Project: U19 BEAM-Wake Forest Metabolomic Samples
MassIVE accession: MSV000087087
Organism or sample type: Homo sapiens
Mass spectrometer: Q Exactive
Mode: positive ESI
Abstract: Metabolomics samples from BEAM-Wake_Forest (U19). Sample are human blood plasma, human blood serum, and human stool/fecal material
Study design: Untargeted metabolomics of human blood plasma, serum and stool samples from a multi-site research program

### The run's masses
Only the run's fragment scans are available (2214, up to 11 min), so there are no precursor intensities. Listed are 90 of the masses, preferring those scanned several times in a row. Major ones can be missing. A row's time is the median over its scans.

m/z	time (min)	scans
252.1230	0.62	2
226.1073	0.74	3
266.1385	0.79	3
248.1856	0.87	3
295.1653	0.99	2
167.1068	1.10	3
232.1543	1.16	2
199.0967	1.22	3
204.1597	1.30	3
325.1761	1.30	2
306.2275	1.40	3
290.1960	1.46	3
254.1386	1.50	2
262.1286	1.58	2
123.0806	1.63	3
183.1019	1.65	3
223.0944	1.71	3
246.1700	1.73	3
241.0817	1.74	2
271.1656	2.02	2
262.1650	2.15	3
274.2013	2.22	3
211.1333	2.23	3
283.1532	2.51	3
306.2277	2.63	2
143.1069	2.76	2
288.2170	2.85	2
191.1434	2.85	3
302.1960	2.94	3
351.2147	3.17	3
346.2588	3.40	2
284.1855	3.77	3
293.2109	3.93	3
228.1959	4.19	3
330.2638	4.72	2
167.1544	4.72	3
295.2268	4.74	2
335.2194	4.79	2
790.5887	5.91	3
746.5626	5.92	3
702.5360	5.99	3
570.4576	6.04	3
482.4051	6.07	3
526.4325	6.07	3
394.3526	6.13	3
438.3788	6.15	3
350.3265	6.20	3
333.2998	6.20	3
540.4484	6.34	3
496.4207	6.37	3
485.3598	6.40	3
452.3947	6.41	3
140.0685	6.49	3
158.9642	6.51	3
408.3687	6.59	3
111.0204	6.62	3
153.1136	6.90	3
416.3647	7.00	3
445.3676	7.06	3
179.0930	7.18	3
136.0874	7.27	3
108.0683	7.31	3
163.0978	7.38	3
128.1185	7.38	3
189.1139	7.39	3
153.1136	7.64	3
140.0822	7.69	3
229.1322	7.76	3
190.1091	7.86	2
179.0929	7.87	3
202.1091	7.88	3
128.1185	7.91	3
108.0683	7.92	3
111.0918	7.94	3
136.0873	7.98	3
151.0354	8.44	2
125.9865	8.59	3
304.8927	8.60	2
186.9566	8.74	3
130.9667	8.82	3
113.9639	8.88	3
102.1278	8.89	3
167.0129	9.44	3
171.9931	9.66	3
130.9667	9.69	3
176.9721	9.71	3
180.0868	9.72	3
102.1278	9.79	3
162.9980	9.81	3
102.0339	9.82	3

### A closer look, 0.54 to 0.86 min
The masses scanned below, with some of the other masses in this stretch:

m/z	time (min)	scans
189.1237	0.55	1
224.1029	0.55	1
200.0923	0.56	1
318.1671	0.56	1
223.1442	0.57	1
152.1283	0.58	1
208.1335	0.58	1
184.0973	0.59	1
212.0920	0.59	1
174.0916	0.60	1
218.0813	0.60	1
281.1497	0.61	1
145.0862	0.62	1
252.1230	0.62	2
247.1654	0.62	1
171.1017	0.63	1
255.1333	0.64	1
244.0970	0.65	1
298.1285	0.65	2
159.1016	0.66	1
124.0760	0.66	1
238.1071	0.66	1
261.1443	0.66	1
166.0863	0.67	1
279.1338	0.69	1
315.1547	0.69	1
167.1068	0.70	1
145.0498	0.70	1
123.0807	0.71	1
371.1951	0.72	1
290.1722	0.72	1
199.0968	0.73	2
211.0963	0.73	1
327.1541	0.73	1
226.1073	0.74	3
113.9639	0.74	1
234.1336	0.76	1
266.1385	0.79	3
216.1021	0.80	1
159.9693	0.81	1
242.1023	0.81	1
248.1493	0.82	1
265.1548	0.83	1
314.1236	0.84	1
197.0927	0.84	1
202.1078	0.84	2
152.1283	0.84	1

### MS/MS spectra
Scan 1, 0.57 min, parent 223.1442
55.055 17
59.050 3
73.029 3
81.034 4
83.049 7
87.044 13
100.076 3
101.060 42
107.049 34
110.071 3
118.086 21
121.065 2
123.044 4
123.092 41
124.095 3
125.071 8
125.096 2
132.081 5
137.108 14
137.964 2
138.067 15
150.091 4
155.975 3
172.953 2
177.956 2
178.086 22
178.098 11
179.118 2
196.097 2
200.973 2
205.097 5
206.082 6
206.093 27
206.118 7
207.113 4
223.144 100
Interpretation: Best ion formula, uncertain: C12H19N2O2+.
Peaks: 55.055 = C4H7+ | 59.050 = C3H7O+ | 73.029 = C3H5O2+ | 81.034 = C5H5O+ | 83.049 = C5H7O+ | 87.044 = C4H7O2+ | 100.076 = C5H10NO+ | 101.060 = C5H9O2+ | 107.049 = C7H7O+ | 118.086 = C5H12NO2+ | 121.065 = C8H9O+ | 123.044 = C7H7O2+ | 123.092 = C7H11N2+ | 125.071 = C6H9N2O+ (C6H10O lost) | 132.081 = C9H10N+ (C3H9NO2 lost) | 137.108 = C8H13N2+ (C4H6O2 lost) | 150.091 = C9H12NO+ (C3H7NO lost) | 178.086 = C10H12NO2+ (C2H7N lost) | 179.118 = C10H15N2O+ (C2H4O lost) | 206.118 = C12H16NO2+ (NH3 lost) | 207.113 = C11H15N2O2+ (CH4 lost) | 223.144 = precursor

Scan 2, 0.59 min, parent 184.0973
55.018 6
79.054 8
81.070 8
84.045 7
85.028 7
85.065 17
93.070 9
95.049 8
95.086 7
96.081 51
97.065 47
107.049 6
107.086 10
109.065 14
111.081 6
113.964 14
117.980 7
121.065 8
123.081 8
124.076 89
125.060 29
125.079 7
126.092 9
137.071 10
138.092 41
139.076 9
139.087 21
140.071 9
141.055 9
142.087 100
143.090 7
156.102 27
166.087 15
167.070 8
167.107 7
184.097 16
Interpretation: Ion formula C9H14NO3+; adduct and structure open. May be an in-source fragment.
Peaks: 55.018 = C3H3O+ | 79.054 = C6H7+ | 81.070 = C6H9+ | 84.045 = C4H6NO+ | 85.028 = C4H5O2+ (C5H9NO lost) | 85.065 = C5H9O+ (C4H5NO2 lost) | 93.070 = C7H9+ (C2H5NO3 lost) | 95.049 = C6H7O+ (C3H7NO2 lost) | 95.086 = C7H11+ (C2H3NO3 lost) | 96.081 = C6H10N+ (C3H4O3 lost) | 97.065 = C6H9O+ (C3H5NO2 lost) | 107.049 = C7H7O+ (C2H7NO2 lost) | 107.086 = C8H11+ (CH3NO3 lost) | 109.065 = C7H9O+ (C2H5NO2 lost) | 111.081 = C7H11O+ (C2H3NO2 lost) | 121.065 = C8H9O+ (CH5NO2 lost) | 123.081 = C8H11O+ (CH3NO2 lost) | 124.076 = C7H10NO+ (C2H4O2 lost) | 125.060 = C7H9O2+ (C2H5NO lost) | 126.092 = C7H12NO+ (C2H2O2 lost) | 138.092 = C8H12NO+ (CH2O2 lost) | 139.076 = C8H11O2+ (CH3NO lost) | 140.071 = C7H10NO2+ (C2H4O lost) | 141.055 = C7H9O3+ (C2H5N lost) | 142.087 = C7H12NO2+ (C2H2O lost) | 156.102 = C8H14NO2+ (CO lost) | 166.087 = C9H12NO2+ (H2O lost) | 167.070 = C9H11O3+ (NH3 lost) | 184.097 = precursor

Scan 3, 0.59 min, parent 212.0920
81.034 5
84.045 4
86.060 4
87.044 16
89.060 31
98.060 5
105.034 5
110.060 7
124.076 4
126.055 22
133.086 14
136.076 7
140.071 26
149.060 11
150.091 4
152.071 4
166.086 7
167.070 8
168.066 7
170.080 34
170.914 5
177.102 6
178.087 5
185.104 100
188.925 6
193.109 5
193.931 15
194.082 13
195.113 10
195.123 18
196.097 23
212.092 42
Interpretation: Best ion formula, uncertain: C10H14NO4+.

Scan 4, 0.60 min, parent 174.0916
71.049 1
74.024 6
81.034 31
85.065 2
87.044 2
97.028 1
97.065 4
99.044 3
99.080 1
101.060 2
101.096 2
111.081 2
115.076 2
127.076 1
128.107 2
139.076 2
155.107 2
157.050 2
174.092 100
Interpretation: Best ion formula, uncertain: C11H12NO+. This scan alone may not settle the call.
Peaks: 71.049 = C4H7O+ | 81.034 = C5H5O+ (C6H7N lost) | 85.065 = C5H9O+ (C6H3N lost) | 97.065 = C6H9O+ (C5H3N lost) | 174.092 = precursor

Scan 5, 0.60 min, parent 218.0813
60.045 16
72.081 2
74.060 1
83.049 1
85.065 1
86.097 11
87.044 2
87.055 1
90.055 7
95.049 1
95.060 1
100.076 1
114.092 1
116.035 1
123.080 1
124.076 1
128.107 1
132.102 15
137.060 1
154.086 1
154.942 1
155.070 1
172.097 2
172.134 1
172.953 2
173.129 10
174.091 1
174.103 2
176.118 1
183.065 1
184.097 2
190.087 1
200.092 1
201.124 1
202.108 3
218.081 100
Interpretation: Ion formula C12H12NO3+; adduct and structure open. This ion alone may not settle the call.

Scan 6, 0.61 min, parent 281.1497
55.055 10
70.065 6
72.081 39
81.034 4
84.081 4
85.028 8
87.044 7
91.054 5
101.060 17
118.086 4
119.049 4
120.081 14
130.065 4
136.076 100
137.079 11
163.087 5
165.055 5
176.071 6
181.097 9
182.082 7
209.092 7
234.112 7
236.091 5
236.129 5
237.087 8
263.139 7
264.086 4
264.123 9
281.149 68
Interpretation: Likely Tyrosyl-Valine, CC(C)C(NC(=O)C(N)Cc1ccc(O)cc1)C(=O)O or a close isomer (C14H20N2O4, [M+H]+). Likely class: Carboxylic acids and derivatives.
Candidates for C14H20N2O4 [M+H]+, with the chance of each: 43% Tyrosyl-Valine, CC(C)C(NC(=O)C(N)Cc1ccc(O)cc1)C(=O)O | 57% none of these
Peaks: 55.055 = C4H7+ | 70.065 = C4H8N+ | 72.081 = C4H10N+ | 81.034 = C5H5O+ | 84.081 = C5H10N+ | 85.028 = C4H5O2+ | 87.044 = C4H7O2+ | 91.054 = C7H7+ | 101.060 = C5H9O2+ | 118.086 = C5H12NO2+ | 119.049 = C8H7O+ | 120.081 = C8H10N+ | 130.065 = C9H8N+ | 136.076 = C8H10NO+ | 163.087 = C9H11N2O+ | 165.055 = C9H9O3+ | 176.071 = C10H10NO2+ | 181.097 = C9H13N2O2+ | 182.082 = C9H12NO3+ (C5H9NO lost) | 209.092 = C10H13N2O3+ (C4H8O lost) | 234.112 = C13H16NO3+ (CH5NO lost) | 236.091 = C12H14NO4+ (C2H7N lost) | 236.129 = C13H18NO3+ (CH3NO lost) | 237.087 = C11H13N2O4+ (C3H8 lost) | 263.139 = C14H19N2O3+ (H2O lost) | 264.123 = C14H18NO4+ (NH3 lost) | 281.149 = precursor

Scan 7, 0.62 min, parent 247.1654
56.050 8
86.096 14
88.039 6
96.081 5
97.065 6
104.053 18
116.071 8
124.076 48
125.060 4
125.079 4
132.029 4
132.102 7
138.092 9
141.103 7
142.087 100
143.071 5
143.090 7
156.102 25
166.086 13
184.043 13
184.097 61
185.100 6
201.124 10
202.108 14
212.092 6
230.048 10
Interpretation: Best ion formula, uncertain: C11H23N2O4+.
Peaks: 56.050 = C3H6N+ | 86.096 = C5H12N+ | 88.039 = C3H6NO2+ | 96.081 = C6H10N+ | 97.065 = C6H9O+ | 116.071 = C5H10NO2+ | 124.076 = C7H10NO+ | 125.060 = C7H9O2+ | 132.029 = C4H6NO4+ | 132.102 = C6H14NO2+ | 138.092 = C8H12NO+ | 141.103 = C7H13N2O+ | 142.087 = C7H12NO2+ | 143.071 = C7H11O3+ | 156.102 = C8H14NO2+ (C3H9NO2 lost) | 166.086 = C9H12NO2+ | 184.097 = C9H14NO3+ | 201.124 = C9H17N2O3+ (C2H6O lost) | 202.108 = C9H16NO4+ (C2H7N lost)

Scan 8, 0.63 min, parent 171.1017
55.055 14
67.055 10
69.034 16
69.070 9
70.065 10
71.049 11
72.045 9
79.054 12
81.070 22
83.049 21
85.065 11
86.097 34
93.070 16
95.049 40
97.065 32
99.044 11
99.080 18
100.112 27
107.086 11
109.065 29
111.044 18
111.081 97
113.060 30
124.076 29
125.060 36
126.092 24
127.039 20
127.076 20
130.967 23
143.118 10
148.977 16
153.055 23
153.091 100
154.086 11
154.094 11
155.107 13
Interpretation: Neutral losses: H2O to 153.091, C2H6O to 125.060, C2H4O2 to 111.081, CH2O2 + H2O to 107.086. By mass alone: 155.107 C9H15O2+, 153.091 C9H13O2+, 127.076 C7H11O2+, 127.039 C6H7O3+, 126.092 C7H12NO+, 125.060 C7H9O2+, 124.076 C7H10NO+, 113.060 C6H9O2+, 111.081 C7H11O+, 111.044 C6H7O2+, 109.065 C7H9O+, 107.086 C8H11+, 99.080 C6H11O+, 99.044 C5H7O2+, 97.065 C6H9O+, 95.049 C6H7O+, 93.070 C7H9+, 85.065 C5H9O+, 83.049 C5H7O+, 81.070 C6H9+, 79.054 C6H7+, 71.049 C4H7O+, 69.070 C5H9+, 69.034 C4H5O+, 67.055 C5H7+, 55.055 C4H7+. Formula: undetermined. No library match.

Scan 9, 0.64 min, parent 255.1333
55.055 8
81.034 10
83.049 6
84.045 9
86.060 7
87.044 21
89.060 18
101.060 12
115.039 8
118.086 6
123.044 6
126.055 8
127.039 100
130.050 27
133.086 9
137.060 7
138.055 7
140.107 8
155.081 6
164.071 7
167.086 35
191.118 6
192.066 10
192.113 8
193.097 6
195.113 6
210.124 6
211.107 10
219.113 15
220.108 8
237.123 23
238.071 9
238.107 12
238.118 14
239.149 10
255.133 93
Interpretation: Best ion formula, uncertain: C12H19N2O4+. Likely class: Carboxylic acids and derivatives. This scan alone may not settle the call.
Peaks: 55.055 = C4H7+ | 81.034 = C5H5O+ | 83.049 = C5H7O+ | 84.045 = C4H6NO+ | 86.060 = C4H8NO+ | 87.044 = C4H7O2+ | 89.060 = C4H9O2+ | 101.060 = C5H9O2+ | 115.039 = C5H7O3+ | 118.086 = C5H12NO2+ | 123.044 = C7H7O2+ | 126.055 = C6H8NO2+ | 127.039 = C6H7O3+ | 130.050 = C5H8NO3+ | 133.086 = C6H13O3+ | 137.060 = C8H9O2+ | 138.055 = C7H8NO2+ | 140.107 = C8H14NO+ | 155.081 = C7H11N2O2+ | 164.071 = C9H10NO2+ (C3H9NO2 lost) | 191.118 = C11H15N2O+ (CH2O2 + H2O lost) | 192.066 = C10H10NO3+ | 193.097 = C10H13N2O2+ (C2H6O2 lost) | 195.113 = C10H15N2O2+ (C2H4O2 lost) | 211.107 = C10H15N2O3+ (C2H4O lost) | 219.113 = C12H15N2O2+ (2 H2O lost) | 237.123 = C12H17N2O3+ (H2O lost) | 238.107 = C12H16NO4+ (NH3 lost) | 255.133 = precursor

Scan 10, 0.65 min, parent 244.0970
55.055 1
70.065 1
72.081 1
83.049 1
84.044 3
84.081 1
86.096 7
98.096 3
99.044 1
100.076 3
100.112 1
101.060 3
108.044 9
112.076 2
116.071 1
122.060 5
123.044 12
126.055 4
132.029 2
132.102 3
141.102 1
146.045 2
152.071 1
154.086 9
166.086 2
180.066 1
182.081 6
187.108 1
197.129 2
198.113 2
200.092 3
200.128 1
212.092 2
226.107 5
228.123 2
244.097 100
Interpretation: C14H14NO3+; most likely C14H13NO3 as [M+H]+. No structure assigned.

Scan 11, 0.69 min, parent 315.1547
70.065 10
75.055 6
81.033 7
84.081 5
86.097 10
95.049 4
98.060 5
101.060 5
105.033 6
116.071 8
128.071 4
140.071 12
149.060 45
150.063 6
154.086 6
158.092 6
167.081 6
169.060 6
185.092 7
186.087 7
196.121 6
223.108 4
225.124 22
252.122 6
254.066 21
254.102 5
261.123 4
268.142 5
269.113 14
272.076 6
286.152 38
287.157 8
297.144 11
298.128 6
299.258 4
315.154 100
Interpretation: C14H23N2O6+; most likely C14H19NO6 as [M+NH4]+. No structure assigned. This scan alone may not settle the call.
Peaks: 70.065 = C4H8N+ | 75.055 = C2H7N2O+ | 81.033 = C5H5O+ | 84.081 = C5H10N+ | 86.097 = C5H12N+ | 95.049 = C6H7O+ | 98.060 = C5H8NO+ | 101.060 = C5H9O2+ | 105.033 = C7H5O+ | 116.071 = C5H10NO2+ | 128.071 = C6H10NO2+ | 140.071 = C7H10NO2+ | 149.060 = C9H9O2+ | 154.086 = C8H12NO2+ | 167.081 = C8H11N2O2+ | 169.060 = C7H9N2O3+ | 185.092 = C8H13N2O3+ | 196.121 = C10H16N2O2+• | 223.108 = C11H15N2O3+ (C3H8O3 lost) | 225.124 = C11H17N2O3+ (C3H6O3 lost) | 254.102 = C12H16NO5+ (C2H7NO lost) | 261.123 = C14H17N2O3+ (3 H2O lost) | 268.142 = C13H20N2O4+• | 269.113 = C12H17N2O5+ (C2H6O lost) | 286.152 = C13H22N2O5+• | 297.144 = C14H21N2O5+ (H2O lost) | 315.154 = precursor

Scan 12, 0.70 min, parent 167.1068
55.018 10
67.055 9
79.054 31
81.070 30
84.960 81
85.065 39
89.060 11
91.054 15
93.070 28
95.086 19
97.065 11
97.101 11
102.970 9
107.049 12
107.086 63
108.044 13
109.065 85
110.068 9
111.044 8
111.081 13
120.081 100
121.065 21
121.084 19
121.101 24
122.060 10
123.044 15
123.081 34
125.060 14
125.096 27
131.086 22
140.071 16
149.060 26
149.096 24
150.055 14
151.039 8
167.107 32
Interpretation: Neutral losses: H2O to 149.096, C2H2O to 125.096, CH2O2 to 121.101, C2H4O2 to 107.086. By mass alone: 149.096 C10H13O+, 125.096 C8H13O+, 125.060 C7H9O2+, 123.081 C8H11O+, 123.044 C7H7O2+, 122.060 C7H8NO+, 121.101 C9H13+, 121.065 C8H9O+, 120.081 C8H10N+, 111.081 C7H11O+, 111.044 C6H7O2+, 109.065 C7H9O+, 108.044 C6H6NO+, 107.086 C8H11+, 107.049 C7H7O+, 97.101 C7H13+, 97.065 C6H9O+, 95.086 C7H11+, 93.070 C7H9+, 91.054 C7H7+, 89.060 C4H9O2+, 85.065 C5H9O+, 81.070 C6H9+, 79.054 C6H7+, 67.055 C5H7+, 55.018 C3H3O+. Possible markers: 120.081 (phenylalanine immonium), 91.054 (benzyl or tropylium). Formula: undetermined. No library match.

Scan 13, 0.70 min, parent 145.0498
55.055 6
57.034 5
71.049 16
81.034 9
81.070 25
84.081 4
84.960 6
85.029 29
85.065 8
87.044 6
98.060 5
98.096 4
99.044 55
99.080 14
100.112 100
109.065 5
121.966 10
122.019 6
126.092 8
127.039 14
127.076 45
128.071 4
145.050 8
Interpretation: Best ion formula, uncertain: C6H9O4+. Some main peaks are unassigned, so the spectrum may be mixed.

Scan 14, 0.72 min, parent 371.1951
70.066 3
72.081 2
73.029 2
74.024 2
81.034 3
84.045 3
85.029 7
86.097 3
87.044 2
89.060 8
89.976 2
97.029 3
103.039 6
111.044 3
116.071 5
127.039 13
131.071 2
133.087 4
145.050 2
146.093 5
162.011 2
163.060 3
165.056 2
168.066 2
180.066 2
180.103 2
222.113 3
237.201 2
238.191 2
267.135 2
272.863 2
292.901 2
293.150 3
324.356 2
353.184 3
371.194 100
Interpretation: Neutral losses: H2O to 353.184. By mass alone: 168.066 C8H10NO3+, 163.060 C6H11O5+, 146.093 C5H12N3O2+, 145.050 C6H9O4+, 133.087 C6H13O3+, 131.071 C6H11O3+, 127.039 C6H7O3+, 116.071 C5H10NO2+, 111.044 C6H7O2+, 103.039 C4H7O3+, 97.029 C5H5O2+, 89.060 C4H9O2+, 87.044 C4H7O2+, 86.097 C5H12N+, 85.029 C4H5O2+, 84.045 C4H6NO+, 81.034 C5H5O+, 74.024 C2H4NO2+, 73.029 C3H5O2+, 72.081 C4H10N+, 70.066 C4H8N+. Possible markers: 163.060 (hexose oxonium), 133.087 (polyethylene glycol unit), 89.060 (polyethylene glycol unit). Formula: undetermined. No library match.

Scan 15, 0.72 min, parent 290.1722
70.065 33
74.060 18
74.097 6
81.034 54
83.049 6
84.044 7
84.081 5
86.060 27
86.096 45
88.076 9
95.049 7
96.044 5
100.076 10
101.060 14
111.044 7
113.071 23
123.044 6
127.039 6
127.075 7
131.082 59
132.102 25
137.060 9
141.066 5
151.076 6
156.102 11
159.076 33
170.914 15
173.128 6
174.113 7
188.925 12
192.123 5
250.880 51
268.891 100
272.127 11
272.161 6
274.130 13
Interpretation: C12H24N3O5+; most likely C12H23N3O5 as [M+H]+. No structure assigned.
Peaks: 70.065 = C4H8N+ | 74.060 = C3H8NO+ | 74.097 = C4H12N+ | 81.034 = C5H5O+ | 83.049 = C5H7O+ | 84.044 = C4H6NO+ | 84.081 = C5H10N+ | 86.060 = C4H8NO+ | 86.096 = C5H12N+ | 88.076 = C4H10NO+ | 95.049 = C6H7O+ | 96.044 = C5H6NO+ | 100.076 = C5H10NO+ | 101.060 = C5H9O2+ | 111.044 = C6H7O2+ | 113.071 = C5H9N2O+ | 123.044 = C7H7O2+ | 127.039 = C6H7O3+ | 127.075 = C7H11O2+ | 131.082 = C5H11N2O2+ | 132.102 = C6H14NO2+ | 137.060 = C8H9O2+ | 141.066 = C6H9N2O2+ | 151.076 = C9H11O2+ | 156.102 = C8H14NO2+ | 159.076 = C6H11N2O3+ | 173.128 = C8H17N2O2+ | 174.113 = C8H16NO3+ | 192.123 = C8H18NO4+ (C4H6N2O lost) | 272.161 = C12H22N3O4+ (H2O lost)

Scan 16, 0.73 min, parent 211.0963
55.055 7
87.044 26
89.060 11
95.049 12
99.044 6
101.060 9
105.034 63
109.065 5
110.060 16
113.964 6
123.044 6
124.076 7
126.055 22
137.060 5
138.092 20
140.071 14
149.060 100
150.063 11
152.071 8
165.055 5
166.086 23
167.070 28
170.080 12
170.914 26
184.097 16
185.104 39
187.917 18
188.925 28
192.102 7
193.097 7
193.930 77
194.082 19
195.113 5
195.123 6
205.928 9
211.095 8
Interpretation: Ion formula C11H15O4+; adduct and structure open. This scan alone may not settle the call. Some main peaks are unassigned, so the spectrum may be mixed.

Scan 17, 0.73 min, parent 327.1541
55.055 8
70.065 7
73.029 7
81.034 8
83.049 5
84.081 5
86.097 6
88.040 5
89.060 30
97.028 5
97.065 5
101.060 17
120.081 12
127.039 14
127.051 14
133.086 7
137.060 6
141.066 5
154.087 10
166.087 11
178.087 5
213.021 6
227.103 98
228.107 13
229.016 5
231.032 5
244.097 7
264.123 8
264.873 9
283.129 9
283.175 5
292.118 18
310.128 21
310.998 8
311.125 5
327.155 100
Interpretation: Best ion formula, uncertain: C15H23N2O6+.
Peaks: 55.055 = C4H7+ | 70.065 = C4H8N+ | 73.029 = C3H5O2+ | 81.034 = C5H5O+ | 83.049 = C5H7O+ | 84.081 = C5H10N+ | 86.097 = C5H12N+ | 88.040 = C3H6NO2+ | 89.060 = C4H9O2+ | 97.028 = C5H5O2+ | 97.065 = C6H9O+ | 101.060 = C5H9O2+ | 120.081 = C8H10N+ | 127.039 = C6H7O3+ | 127.051 = C5H7N2O2+ | 133.086 = C6H13O3+ | 137.060 = C8H9O2+ | 141.066 = C6H9N2O2+ | 154.087 = C8H12NO2+ | 166.087 = C9H12NO2+ | 178.087 = C10H12NO2+ | 227.103 = C10H15N2O4+ | 244.097 = C14H14NO3+ | 264.123 = C14H18NO4+ (CH5NO2 lost) | 283.129 = C13H19N2O5+ (C2H4O lost) | 292.118 = C15H18NO5+ (H2O + NH3 lost) | 311.125 = C14H19N2O6+ (CH4 lost) | 327.155 = precursor

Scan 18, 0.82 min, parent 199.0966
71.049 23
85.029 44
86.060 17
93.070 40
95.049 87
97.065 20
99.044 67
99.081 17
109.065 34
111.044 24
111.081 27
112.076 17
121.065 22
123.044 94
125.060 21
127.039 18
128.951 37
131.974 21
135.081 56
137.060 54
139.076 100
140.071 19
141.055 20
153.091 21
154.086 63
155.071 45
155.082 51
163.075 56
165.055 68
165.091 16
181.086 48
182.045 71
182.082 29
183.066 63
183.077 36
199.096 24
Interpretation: Formula only (level 4): ion C10H15O4+; adduct uncertain.
Peaks: 71.049 = C4H7O+ | 85.029 = C4H5O2+ | 93.070 = C7H9+ | 95.049 = C6H7O+ | 97.065 = C6H9O+ | 99.044 = C5H7O2+ | 99.081 = C6H11O+ | 109.065 = C7H9O+ (C3H6O3 lost) | 111.044 = C6H7O2+ (C4H8O2 lost) | 111.081 = C7H11O+ (C3H4O3 lost) | 121.065 = C8H9O+ (C2H6O3 lost) | 123.044 = C7H7O2+ (C3H8O2 lost) | 125.060 = C7H9O2+ (C3H6O2 lost) | 127.039 = C6H7O3+ (C4H8O lost) | 135.081 = C9H11O+ (CH2O2 + H2O lost) | 137.060 = C8H9O2+ (C2H6O2 lost) | 139.076 = C8H11O2+ (C2H4O2 lost) | 141.055 = C7H9O3+ (C3H6O lost) | 153.091 = C9H13O2+ (CH2O2 lost) | 155.071 = C8H11O3+ (C2H4O lost) | 163.075 = C10H11O2+ (2 H2O lost) | 165.055 = C9H9O3+ | 181.086 = C10H13O3+ (H2O lost) | 183.066 = C9H11O4+ (CH4 lost) | 199.096 = precursor

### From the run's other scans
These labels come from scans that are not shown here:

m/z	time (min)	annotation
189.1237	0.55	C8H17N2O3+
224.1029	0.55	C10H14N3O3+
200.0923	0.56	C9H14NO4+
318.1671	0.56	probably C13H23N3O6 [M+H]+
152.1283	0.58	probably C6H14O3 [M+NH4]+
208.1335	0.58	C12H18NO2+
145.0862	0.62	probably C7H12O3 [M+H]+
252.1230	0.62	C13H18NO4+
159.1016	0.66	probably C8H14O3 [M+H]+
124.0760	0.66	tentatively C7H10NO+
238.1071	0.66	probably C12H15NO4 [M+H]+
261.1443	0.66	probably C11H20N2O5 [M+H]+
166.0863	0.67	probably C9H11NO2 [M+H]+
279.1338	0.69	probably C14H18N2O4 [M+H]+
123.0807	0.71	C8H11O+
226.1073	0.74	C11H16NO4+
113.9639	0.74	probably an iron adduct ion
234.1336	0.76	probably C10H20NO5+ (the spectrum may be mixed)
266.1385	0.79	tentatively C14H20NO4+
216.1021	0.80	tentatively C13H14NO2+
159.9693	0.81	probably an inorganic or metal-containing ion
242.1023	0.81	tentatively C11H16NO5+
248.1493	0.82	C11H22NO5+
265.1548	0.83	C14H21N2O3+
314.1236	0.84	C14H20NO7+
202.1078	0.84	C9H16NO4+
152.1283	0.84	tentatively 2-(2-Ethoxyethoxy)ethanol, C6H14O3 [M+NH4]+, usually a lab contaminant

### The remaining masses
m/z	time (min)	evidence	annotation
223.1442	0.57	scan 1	tentatively C12H19N2O2+
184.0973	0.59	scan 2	C9H14NO3+
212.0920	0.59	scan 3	tentatively C10H14NO4+
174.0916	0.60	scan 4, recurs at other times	tentatively C11H12NO+ (perhaps background, or a peak's tail)
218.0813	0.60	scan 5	probably C12H12NO3+
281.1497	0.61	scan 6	likely Tyrosyl-Valine or an isomer, C14H20N2O4 [M+H]+
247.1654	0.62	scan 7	tentatively C11H23N2O4+
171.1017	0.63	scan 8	unknown
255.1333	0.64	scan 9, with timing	probably [M+NH4]+ of the molecule that gives 238.1071 (C12H15NO4)
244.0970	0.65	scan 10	probably C14H13NO3 [M+H]+
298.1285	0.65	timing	probably [M+H]+ of the molecule that gives 315.1547 (C14H19NO6)
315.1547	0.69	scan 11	probably C14H19NO6 [M+NH4]+
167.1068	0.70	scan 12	unknown
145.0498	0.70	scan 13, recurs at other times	tentatively C6H9O4+ (the spectrum may be mixed) (perhaps background, or a peak's tail)
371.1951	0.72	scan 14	unknown
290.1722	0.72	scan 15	probably C12H23N3O5 [M+H]+
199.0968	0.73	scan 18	C10H15O4+
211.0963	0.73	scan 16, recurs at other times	probably C11H15O4+ (the spectrum may be mixed) (perhaps background, or a peak's tail)
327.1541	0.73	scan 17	tentatively C15H23N2O6+
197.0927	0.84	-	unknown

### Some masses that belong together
- At 0.66 min, 2 masses probably come from one molecule, C12H15NO4: 238.1071 [M+H]+ and 255.1333 [M+NH4]+.
- At 0.69 min, 2 masses probably come from one molecule, C14H19NO6: 315.1547 [M+NH4]+ and 298.1285 [M+H]+.